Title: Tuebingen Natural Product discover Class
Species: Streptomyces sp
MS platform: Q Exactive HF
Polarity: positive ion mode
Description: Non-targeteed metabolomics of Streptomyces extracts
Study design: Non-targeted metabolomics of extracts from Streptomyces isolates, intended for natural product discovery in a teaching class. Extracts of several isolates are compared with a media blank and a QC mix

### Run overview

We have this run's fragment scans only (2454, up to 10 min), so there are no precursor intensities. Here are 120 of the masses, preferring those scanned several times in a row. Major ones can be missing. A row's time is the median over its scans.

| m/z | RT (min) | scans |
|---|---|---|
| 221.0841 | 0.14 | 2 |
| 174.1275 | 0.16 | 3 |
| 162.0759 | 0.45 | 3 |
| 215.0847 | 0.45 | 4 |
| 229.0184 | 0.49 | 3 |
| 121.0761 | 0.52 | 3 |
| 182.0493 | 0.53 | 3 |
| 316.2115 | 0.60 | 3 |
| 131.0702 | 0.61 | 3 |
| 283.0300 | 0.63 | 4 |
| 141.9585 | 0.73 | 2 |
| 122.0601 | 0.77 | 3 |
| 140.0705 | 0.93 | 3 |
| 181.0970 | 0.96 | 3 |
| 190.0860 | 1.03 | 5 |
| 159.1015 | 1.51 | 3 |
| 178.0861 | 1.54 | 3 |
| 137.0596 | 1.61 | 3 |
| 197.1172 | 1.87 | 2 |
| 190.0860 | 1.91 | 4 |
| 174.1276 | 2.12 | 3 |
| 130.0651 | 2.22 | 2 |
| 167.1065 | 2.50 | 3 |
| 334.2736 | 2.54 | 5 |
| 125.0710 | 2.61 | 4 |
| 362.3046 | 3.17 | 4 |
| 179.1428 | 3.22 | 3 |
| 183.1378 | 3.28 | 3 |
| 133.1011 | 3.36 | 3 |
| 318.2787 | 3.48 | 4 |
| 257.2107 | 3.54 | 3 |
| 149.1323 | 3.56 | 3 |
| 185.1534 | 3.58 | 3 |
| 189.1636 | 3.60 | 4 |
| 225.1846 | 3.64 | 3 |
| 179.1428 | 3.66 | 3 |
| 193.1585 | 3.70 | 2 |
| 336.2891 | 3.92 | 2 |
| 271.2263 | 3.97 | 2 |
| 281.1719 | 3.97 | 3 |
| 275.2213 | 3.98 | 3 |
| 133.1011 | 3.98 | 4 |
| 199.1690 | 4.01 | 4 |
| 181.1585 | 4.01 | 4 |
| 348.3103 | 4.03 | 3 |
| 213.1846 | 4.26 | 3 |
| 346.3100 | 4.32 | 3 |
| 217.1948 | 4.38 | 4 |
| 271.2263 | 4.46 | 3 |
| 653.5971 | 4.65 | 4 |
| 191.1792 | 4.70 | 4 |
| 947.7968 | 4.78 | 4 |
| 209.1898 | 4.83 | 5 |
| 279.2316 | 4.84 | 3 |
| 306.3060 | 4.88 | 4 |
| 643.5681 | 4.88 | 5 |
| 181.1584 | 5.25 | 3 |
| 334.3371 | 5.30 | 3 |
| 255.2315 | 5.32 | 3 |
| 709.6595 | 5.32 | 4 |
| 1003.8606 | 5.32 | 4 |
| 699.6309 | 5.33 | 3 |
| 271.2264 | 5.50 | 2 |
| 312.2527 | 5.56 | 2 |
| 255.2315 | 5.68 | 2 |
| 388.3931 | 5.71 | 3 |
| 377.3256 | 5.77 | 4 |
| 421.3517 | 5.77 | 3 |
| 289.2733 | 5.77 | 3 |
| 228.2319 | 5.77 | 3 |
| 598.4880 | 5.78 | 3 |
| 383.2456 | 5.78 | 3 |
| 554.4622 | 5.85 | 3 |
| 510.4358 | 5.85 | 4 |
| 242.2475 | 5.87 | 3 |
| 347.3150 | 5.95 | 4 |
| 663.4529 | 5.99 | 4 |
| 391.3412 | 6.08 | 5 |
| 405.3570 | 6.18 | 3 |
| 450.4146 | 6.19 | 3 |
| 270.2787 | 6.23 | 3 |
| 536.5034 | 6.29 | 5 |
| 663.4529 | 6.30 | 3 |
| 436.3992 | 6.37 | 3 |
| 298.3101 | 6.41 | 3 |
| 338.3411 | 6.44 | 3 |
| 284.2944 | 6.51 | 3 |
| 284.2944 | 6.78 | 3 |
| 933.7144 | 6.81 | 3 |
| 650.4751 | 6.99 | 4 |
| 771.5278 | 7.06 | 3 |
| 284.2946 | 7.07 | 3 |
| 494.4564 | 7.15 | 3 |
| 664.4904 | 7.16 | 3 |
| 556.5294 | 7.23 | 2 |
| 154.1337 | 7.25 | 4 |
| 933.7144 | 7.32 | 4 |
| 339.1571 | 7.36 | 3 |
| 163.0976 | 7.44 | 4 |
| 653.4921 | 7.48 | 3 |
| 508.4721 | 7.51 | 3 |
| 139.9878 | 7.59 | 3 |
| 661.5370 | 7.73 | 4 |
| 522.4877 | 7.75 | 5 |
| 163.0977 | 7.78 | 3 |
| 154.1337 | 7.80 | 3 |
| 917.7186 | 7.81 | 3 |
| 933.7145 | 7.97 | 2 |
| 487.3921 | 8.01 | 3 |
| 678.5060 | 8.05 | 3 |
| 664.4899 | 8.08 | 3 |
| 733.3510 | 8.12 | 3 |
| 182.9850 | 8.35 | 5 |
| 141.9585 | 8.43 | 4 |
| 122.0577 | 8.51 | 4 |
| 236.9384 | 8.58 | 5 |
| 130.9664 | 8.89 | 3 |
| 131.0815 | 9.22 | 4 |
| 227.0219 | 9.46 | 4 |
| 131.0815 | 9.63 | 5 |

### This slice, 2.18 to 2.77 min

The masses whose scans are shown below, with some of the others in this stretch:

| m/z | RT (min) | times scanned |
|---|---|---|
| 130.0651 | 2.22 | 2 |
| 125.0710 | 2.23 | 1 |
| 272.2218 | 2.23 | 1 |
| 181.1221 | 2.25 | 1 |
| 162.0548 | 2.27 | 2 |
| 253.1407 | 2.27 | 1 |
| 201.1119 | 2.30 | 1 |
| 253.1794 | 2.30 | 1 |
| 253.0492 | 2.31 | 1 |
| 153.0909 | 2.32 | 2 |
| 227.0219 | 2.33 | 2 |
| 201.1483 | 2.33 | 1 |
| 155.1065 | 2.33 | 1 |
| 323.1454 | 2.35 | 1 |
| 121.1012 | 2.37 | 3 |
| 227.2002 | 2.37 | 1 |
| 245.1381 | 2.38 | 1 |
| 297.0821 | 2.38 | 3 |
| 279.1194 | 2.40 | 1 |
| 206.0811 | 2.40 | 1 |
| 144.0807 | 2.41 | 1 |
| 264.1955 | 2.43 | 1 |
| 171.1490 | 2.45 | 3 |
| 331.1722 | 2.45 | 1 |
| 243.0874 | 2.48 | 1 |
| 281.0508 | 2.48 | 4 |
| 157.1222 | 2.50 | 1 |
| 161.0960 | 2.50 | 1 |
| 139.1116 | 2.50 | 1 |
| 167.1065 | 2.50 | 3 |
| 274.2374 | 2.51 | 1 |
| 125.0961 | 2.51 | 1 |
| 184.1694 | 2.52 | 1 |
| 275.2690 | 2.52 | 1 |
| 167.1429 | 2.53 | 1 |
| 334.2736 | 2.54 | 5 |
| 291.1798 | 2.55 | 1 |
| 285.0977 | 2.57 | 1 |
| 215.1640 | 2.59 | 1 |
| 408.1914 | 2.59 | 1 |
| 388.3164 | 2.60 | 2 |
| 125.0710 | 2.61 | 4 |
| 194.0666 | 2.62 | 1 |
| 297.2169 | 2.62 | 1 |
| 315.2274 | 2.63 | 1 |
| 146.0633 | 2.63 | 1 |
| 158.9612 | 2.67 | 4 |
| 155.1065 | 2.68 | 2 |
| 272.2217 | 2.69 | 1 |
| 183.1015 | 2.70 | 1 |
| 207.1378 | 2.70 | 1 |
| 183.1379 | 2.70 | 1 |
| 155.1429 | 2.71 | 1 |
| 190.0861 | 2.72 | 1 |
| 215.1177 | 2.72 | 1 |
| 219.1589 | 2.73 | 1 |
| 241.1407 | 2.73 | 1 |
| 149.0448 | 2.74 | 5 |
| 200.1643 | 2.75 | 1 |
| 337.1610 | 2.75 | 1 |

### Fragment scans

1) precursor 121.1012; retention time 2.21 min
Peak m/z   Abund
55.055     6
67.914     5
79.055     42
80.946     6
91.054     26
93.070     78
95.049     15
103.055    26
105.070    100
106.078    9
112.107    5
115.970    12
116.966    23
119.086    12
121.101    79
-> The ion is C9H13+.
Peak formulas, by exact mass: 55.055 C4H7+; 79.055 C6H7+; 91.054 C7H7+; 93.070 C7H9+; 105.070 C8H9+; 121.101 precursor

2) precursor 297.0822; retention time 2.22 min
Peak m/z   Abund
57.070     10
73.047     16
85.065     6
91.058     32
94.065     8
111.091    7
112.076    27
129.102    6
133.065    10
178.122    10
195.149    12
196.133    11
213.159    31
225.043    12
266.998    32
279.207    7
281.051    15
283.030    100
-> Low-mass fragments fit 112.076 C6H10NO+, 94.065 C6H8N+, 85.065 C5H9O+, 57.070 C4H9+.

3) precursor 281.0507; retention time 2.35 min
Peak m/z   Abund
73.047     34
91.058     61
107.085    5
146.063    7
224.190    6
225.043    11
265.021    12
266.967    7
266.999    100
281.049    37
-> Reads as siloxane background ion.

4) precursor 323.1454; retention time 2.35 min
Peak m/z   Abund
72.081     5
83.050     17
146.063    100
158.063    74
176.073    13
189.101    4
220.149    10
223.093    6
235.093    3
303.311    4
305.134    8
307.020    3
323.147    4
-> Low-mass fragments fit 83.050 C5H7O+, 72.081 C4H10N+.

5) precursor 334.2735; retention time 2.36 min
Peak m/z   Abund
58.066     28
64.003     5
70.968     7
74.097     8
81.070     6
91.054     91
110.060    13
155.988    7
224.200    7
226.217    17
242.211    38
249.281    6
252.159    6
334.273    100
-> C21H36NO2+; most likely C21H36NO2 as [M]+. No structure assigned.
Peak formulas, by exact mass: 58.066 C3H8N+; 74.097 C4H12N+; 81.070 C6H9+; 91.054 C7H7+; 110.060 C6H8NO+; 226.217 C14H28NO+; 334.273 precursor
Structure candidates for C21H36NO2 [M]+, most likely first: C[N+](C)(CCCCCCCCCCCC(=O)O)Cc1ccccc1 (in silico) (0.22); not listed (0.78)

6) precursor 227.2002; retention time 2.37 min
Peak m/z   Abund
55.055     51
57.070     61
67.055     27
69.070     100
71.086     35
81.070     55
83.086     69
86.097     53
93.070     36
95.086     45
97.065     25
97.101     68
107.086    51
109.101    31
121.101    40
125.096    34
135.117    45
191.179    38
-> Losses from the precursor: 2 H2O to 191.179. Low-mass fragments fit 125.096 C8H13O+, 109.101 C8H13+, 97.101 C7H13+, 97.065 C6H9O+, 95.086 C7H11+, 83.086 C6H11+, 81.070 C6H9+, 71.086 C5H11+, 69.070 C5H9+, 67.055 C5H7+.

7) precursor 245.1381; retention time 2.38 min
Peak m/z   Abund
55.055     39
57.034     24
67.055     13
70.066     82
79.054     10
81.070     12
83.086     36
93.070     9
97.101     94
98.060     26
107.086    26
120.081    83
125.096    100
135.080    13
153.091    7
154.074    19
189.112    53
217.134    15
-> Losses from the precursor: C6H10O5 to 83.086. Low-mass fragments fit 125.096 C8H13O+, 120.081 C8H10N+, 107.086 C8H11+, 98.060 C5H8NO+, 97.101 C7H13+, 93.070 C7H9+, 83.086 C6H11+, 81.070 C6H9+, 79.054 C6H7+, 70.066 C4H8N+, 67.055 C5H7+. Commonly read as 120.081 (phenylalanine immonium), 70.066 (proline immonium), though other structures fit.

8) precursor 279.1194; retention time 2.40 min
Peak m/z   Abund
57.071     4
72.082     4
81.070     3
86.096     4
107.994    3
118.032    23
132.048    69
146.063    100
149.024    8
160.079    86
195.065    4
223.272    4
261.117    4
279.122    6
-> Ranked ion formulas (unconfirmed): C11H23N2O2S2+ 0.83. Top candidate: [M+H]+ of C11H22N2O2S2. Assuming C11H23N2O2S2+: assigned product ions: 160.079 C7H14NOS+, 146.063 C6H12NOS+, 132.048 C5H10NOS+, 118.032 C4H8NOS+, 86.096 C5H12N+.

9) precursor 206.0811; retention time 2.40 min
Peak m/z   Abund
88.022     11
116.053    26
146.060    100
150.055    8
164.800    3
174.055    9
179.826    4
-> C11H12NO3+; most likely C11H11NO3 as [M+H]+. No structure assigned.
Peak formulas, by exact mass: 146.060 C9H8NO+; 150.055 C8H8NO2+; 174.055 C10H8NO2+

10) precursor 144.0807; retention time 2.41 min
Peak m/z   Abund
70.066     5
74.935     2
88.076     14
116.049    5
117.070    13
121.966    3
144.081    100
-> The ion is C10H10N+. Possibly formed in the source.

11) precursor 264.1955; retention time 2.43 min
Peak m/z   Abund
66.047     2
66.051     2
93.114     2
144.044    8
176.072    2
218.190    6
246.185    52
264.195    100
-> C16H26NO2+; most likely C16H25NO2 as [M+H]+. No structure assigned.

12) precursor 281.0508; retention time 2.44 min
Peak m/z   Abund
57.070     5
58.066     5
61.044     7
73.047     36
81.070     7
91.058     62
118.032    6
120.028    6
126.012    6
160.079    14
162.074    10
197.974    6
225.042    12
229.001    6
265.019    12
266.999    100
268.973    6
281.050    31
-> Reads as siloxane background ion.

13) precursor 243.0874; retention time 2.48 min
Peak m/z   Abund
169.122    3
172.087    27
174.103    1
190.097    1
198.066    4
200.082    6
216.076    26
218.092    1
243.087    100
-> Best structure, with high confidence: lumichrome, Cc1cc2nc3[nH]c(=O)[nH]c(=O)c3nc2cc1C (C12H10N4O2, [M+H]+). Class: Pteridines and derivatives.
Peak formulas, by exact mass: 172.087 C10H10N3+; 198.066 C11H8N3O+; 200.082 C11H10N3O+; 216.076 C11H10N3O2+; 243.087 precursor
Structure candidates for C12H10N4O2 [M+H]+, most likely first: lumichrome, Cc1cc2nc3[nH]c(=O)[nH]c(=O)c3nc2cc1C (0.95); not listed (0.05)

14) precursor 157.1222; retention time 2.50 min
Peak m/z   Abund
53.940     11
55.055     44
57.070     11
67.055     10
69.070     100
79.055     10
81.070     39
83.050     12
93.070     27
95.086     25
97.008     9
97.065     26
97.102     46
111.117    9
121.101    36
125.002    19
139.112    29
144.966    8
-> Tentatively Delta-nonalactone, CCCCC1CCCC(=O)O1 or a related isomer (C9H16O2, [M+H]+). Class: Lactones.
Peak formulas, by exact mass: 55.055 C4H7+; 57.070 C4H9+; 67.055 C5H7+; 69.070 C5H9+; 79.055 C6H7+; 81.070 C6H9+; 83.050 C5H7O+; 93.070 C7H9+; 95.086 C7H11+; 97.065 C6H9O+; 97.102 C7H13+; 111.117 C8H15+; 121.101 C9H13+; 139.112 C9H15O+
Structure candidates for C9H16O2 [M+H]+, most likely first: Delta-nonalactone, CCCCC1CCCC(=O)O1 (0.14); -Nonanolactone, CCCCCC1CCC(=O)O1 (0.14); 3-Methyl-4-octanolide, CCCCC1OC(=O)CC1C (0.05); 4-Hydroxynonenal, CCCCCC(O)C=CC=O (0.03); not listed (0.64)

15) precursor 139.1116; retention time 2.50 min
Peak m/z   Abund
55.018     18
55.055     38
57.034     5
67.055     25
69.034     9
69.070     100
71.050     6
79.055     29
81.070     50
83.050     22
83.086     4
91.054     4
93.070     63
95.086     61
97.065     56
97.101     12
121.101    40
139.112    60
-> The ion is C9H15O+.
Peak formulas, by exact mass: 55.018 C3H3O+; 55.055 C4H7+; 57.034 C3H5O+; 67.055 C5H7+; 69.034 C4H5O+; 69.070 C5H9+; 71.050 C4H7O+; 79.055 C6H7+; 81.070 C6H9+; 83.050 C5H7O+; 83.086 C6H11+; 91.054 C7H7+; 93.070 C7H9+; 95.086 C7H11+; 97.065 C6H9O+; 97.101 C7H13+; 121.101 C9H13+; 139.112 precursor

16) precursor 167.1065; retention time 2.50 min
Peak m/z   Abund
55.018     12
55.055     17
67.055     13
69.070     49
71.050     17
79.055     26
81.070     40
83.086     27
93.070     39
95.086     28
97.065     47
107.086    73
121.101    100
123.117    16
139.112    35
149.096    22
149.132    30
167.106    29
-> The ion is C10H15O2+.
Peak formulas, by exact mass: 55.018 C3H3O+; 55.055 C4H7+; 67.055 C5H7+; 69.070 C5H9+; 71.050 C4H7O+; 79.055 C6H7+; 81.070 C6H9+; 83.086 C6H11+; 93.070 C7H9+; 95.086 C7H11+; 97.065 C6H9O+; 107.086 C8H11+; 121.101 C9H13+; 123.117 C9H15+; 139.112 C9H15O+; 149.096 C10H13O+; 167.106 precursor

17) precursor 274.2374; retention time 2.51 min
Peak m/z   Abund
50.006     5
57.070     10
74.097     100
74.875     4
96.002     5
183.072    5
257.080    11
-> The ion is C15H32NO3+.
Peak formulas, by exact mass: 57.070 C4H9+; 74.097 C4H12N+
Structure candidates for C15H31NO3 [M+H]+, most likely first: 10-hydroxydecyl N-butylcarbamate, CCCCNC(=O)OCCCCCCCCCCO (0.11); not listed (0.89)

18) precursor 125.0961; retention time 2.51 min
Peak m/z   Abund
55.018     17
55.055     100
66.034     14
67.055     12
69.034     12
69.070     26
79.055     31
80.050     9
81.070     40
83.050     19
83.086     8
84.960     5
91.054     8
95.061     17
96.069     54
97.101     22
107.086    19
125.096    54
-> The ion is C8H13O+.
Peak formulas, by exact mass: 55.018 C3H3O+; 55.055 C4H7+; 67.055 C5H7+; 69.034 C4H5O+; 69.070 C5H9+; 79.055 C6H7+; 81.070 C6H9+; 83.050 C5H7O+; 83.086 C6H11+; 91.054 C7H7+; 97.101 C7H13+; 107.086 C8H11+; 125.096 precursor

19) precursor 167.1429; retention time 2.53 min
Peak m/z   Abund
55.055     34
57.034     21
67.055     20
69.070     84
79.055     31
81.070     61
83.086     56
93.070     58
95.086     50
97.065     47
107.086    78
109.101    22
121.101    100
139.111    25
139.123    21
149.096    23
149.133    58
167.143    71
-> The ion is C11H19O+.
Peak formulas, by exact mass: 55.055 C4H7+; 57.034 C3H5O+; 67.055 C5H7+; 69.070 C5H9+; 79.055 C6H7+; 81.070 C6H9+; 83.086 C6H11+; 93.070 C7H9+; 95.086 C7H11+; 97.065 C6H9O+; 107.086 C8H11+; 109.101 C8H13+; 121.101 C9H13+; 139.111 C9H15O+; 149.133 C11H17+; 167.143 precursor

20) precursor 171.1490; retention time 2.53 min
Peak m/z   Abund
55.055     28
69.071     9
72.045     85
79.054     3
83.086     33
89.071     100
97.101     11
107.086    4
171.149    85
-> C9H19N2O+; most likely C9H18N2O as [M+H]+. No structure assigned.
Peak formulas, by exact mass: 55.055 C4H7+; 69.071 C5H9+; 72.045 C3H6NO+; 83.086 C6H11+; 89.071 C3H9N2O+; 97.101 C7H13+; 171.149 precursor
Structure candidates for C9H18N2O [M+H]+, most likely first: 3-Cyclohexyl-1,1-dimethylurea, CN(C)C(=O)NC1CCCCC1 (0.24); not listed (0.76)

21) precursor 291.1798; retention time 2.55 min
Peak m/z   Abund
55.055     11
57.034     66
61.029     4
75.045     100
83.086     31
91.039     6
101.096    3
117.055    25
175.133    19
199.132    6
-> C14H27O6+; most likely C14H26O6 as [M+H]+. No structure assigned.
Peak formulas, by exact mass: 55.055 C4H7+; 57.034 C3H5O+; 75.045 C3H7O2+; 83.086 C6H11+; 91.039 C3H7O3+; 117.055 C5H9O3+; 175.133 C9H19O3+

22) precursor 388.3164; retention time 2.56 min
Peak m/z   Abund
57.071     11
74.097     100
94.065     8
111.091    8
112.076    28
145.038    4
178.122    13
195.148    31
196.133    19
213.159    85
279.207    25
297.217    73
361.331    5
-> Low-mass fragments fit 112.076 C6H10NO+, 94.065 C6H8N+, 74.097 C4H12N+.

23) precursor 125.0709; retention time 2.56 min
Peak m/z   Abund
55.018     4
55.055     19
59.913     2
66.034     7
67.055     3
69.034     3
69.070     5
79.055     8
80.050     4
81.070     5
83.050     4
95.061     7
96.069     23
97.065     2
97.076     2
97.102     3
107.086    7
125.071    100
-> C6H9N2O+; most likely C6H8N2O as [M+H]+. No structure assigned.
Peak formulas, by exact mass: 55.018 C3H3O+; 55.055 C4H7+; 66.034 C4H4N+; 67.055 C5H7+; 69.034 C4H5O+; 69.070 C5H9+; 80.050 C5H6N+; 83.050 C5H7O+; 95.061 C5H7N2+; 97.076 C5H9N2+; 125.071 precursor

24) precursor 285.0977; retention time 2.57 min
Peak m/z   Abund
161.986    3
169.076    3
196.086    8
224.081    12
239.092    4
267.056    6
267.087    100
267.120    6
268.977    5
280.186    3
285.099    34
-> Losses from the precursor: H2O to 267.087. Ranked ion formulas (unconfirmed): C14H13N4O3+ 0.64. Top candidate: [M+H]+ of C14H12N4O3. Assuming C14H13N4O3+: peaks explained: 267.087 C14H11N4O2+, 224.081 C13H10N3O+.

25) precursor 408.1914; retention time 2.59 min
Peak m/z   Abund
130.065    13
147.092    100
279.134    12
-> Ranked ion formulas (unconfirmed): C23H26N3O4+ 0.86. Top candidate: [M+H]+ of C23H25N3O4. Assuming C23H26N3O4+: fragment formulas: 279.134 C14H19N2O4+, 147.092 C9H11N2+, 130.065 C9H8N+.

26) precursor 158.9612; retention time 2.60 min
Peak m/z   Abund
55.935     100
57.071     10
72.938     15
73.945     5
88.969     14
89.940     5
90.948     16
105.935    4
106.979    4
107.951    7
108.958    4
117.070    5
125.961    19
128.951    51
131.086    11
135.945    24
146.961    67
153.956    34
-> Reads as inorganic or metal-containing ion.

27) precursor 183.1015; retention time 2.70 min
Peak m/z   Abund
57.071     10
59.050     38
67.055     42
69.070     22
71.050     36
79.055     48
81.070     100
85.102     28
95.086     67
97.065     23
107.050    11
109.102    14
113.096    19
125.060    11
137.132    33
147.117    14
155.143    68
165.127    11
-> C10H15O3+; most likely C10H14O3 as [M+H]+. No structure assigned.
Peak formulas, by exact mass: 57.071 C4H9+; 59.050 C3H7O+; 67.055 C5H7+; 69.070 C5H9+; 71.050 C4H7O+; 79.055 C6H7+; 81.070 C6H9+; 85.102 C6H13+; 95.086 C7H11+; 97.065 C6H9O+; 107.050 C7H7O+; 109.102 C8H13+; 113.096 C7H13O+; 125.060 C7H9O2+

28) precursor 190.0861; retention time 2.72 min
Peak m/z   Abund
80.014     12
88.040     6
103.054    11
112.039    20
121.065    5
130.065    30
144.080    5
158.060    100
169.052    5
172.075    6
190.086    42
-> C11H12NO2+; most likely C11H11NO2 as [M+H]+. No structure assigned.
Peak formulas, by exact mass: 80.014 C4H2NO+; 88.040 C3H6NO2+; 103.054 C8H7+; 112.039 C5H6NO2+; 121.065 C8H9O+; 130.065 C9H8N+; 158.060 C10H8NO+; 190.086 precursor
Structure candidates for C11H11NO2 [M+H]+, most likely first: methyl 2-cyano-3-phenylpropanoate, COC(=O)C(C#N)Cc1ccccc1 (0.13); not listed (0.87)

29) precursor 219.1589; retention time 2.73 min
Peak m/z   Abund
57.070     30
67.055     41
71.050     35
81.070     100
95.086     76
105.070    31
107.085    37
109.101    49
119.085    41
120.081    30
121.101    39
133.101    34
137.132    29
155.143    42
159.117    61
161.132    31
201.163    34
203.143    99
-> Losses from the precursor: CH2O2 + H2O to 155.143. Low-mass fragments fit 120.081 C8H10N+, 71.050 C4H7O+, 57.070 C4H9+. Commonly read as 120.081 (phenylalanine immonium), though other structures fit.

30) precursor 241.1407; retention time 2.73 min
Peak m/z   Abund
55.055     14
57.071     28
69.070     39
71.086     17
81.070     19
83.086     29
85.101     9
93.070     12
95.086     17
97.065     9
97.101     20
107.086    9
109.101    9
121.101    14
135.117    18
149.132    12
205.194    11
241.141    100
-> Low-mass fragments fit 97.101 C7H13+, 85.101 C6H13+, 83.086 C6H11+, 71.086 C5H11+, 69.070 C5H9+, 55.055 C4H7+.

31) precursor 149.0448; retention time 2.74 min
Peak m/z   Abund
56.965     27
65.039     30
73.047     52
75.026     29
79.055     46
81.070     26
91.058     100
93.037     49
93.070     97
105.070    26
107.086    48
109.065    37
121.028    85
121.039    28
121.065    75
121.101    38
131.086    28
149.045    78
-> Low-mass fragments fit 79.055 C6H7+.

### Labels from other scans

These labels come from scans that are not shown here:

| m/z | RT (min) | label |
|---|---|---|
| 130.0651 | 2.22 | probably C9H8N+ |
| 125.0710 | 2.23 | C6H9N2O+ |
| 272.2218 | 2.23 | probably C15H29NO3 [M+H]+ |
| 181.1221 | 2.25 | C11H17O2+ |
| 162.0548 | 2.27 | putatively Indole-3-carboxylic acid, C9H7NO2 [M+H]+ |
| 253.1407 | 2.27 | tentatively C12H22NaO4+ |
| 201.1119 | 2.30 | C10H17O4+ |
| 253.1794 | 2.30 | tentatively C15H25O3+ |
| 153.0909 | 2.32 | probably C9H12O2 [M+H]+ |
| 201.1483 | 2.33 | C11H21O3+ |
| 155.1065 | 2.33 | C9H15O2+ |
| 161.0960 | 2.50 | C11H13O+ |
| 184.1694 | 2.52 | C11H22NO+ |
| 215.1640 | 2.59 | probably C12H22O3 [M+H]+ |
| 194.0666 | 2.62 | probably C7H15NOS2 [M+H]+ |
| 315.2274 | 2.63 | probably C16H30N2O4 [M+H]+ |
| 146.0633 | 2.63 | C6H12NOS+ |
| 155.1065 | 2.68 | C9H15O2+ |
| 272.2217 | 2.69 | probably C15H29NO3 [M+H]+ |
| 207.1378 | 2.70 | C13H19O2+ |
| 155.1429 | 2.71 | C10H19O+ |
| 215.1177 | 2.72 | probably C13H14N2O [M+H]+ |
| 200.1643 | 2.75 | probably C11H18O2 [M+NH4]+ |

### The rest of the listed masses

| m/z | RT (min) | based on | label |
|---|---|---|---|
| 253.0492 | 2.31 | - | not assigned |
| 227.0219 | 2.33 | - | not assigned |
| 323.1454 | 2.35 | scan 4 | not assigned |
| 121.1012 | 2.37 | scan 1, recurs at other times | C9H13+ (perhaps background, or a peak's tail) |
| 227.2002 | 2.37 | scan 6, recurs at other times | not assigned (perhaps background, or a peak's tail) |
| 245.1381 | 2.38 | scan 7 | not assigned |
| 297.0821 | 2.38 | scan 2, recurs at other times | not assigned (perhaps background, or a peak's tail) |
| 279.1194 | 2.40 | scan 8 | not assigned |
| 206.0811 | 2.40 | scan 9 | probably C11H11NO3 [M+H]+ |
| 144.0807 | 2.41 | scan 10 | probably C10H10N+ |
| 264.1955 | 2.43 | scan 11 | probably C16H25NO2 [M+H]+ |
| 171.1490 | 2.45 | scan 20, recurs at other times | probably C9H18N2O [M+H]+ (perhaps background, or a peak's tail) |
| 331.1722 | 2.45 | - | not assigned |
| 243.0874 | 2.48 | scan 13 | lumichrome, C12H10N4O2 [M+H]+ |
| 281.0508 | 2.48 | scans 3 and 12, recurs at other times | probably a siloxane background ion (perhaps background, or a peak's tail) |
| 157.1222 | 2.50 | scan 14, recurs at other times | tentatively Delta-nonalactone or an isomer, C9H16O2 [M+H]+ (perhaps background, or a peak's tail) |
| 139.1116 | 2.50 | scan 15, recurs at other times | C9H15O+ (perhaps background, or a peak's tail) |
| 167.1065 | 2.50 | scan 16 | C10H15O2+ |
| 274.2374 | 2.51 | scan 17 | C15H32NO3+ |
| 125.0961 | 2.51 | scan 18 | C8H13O+ |
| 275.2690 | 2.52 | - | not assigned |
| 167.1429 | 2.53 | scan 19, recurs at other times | C11H19O+ (perhaps background, or a peak's tail) |
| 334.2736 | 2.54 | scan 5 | probably C21H36NO2 [M]+ |
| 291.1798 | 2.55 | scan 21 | probably C14H26O6 [M+H]+ |
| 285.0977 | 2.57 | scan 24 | not assigned |
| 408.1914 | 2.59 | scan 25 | not assigned |
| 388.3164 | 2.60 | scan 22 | not assigned |
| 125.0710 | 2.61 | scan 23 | probably C6H8N2O [M+H]+ |
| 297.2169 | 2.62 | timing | probably [M+H-H2O]+ of the molecule that gives 315.2274 (C16H30N2O4) |
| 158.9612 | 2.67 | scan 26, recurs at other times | probably an inorganic or metal-containing ion (perhaps background, or a peak's tail) |
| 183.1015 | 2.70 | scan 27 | probably C10H14O3 [M+H]+ |
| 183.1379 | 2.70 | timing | probably [M+H]+ of the molecule that gives 200.1643 (C11H18O2) |
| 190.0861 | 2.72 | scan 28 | probably C11H11NO2 [M+H]+ |
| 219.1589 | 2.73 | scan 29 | not assigned |
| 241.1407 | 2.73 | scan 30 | not assigned |
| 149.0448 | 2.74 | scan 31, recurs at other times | not assigned (perhaps background, or a peak's tail) |
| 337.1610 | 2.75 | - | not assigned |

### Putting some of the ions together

- At 2.63 min, 2 masses probably come from one molecule, C16H30N2O4: 315.2274 [M+H]+ and 297.2169 [M+H-H2O]+.
- At 2.75 min, 2 masses probably come from one molecule, C11H18O2: 200.1643 [M+NH4]+ and 183.1379 [M+H]+.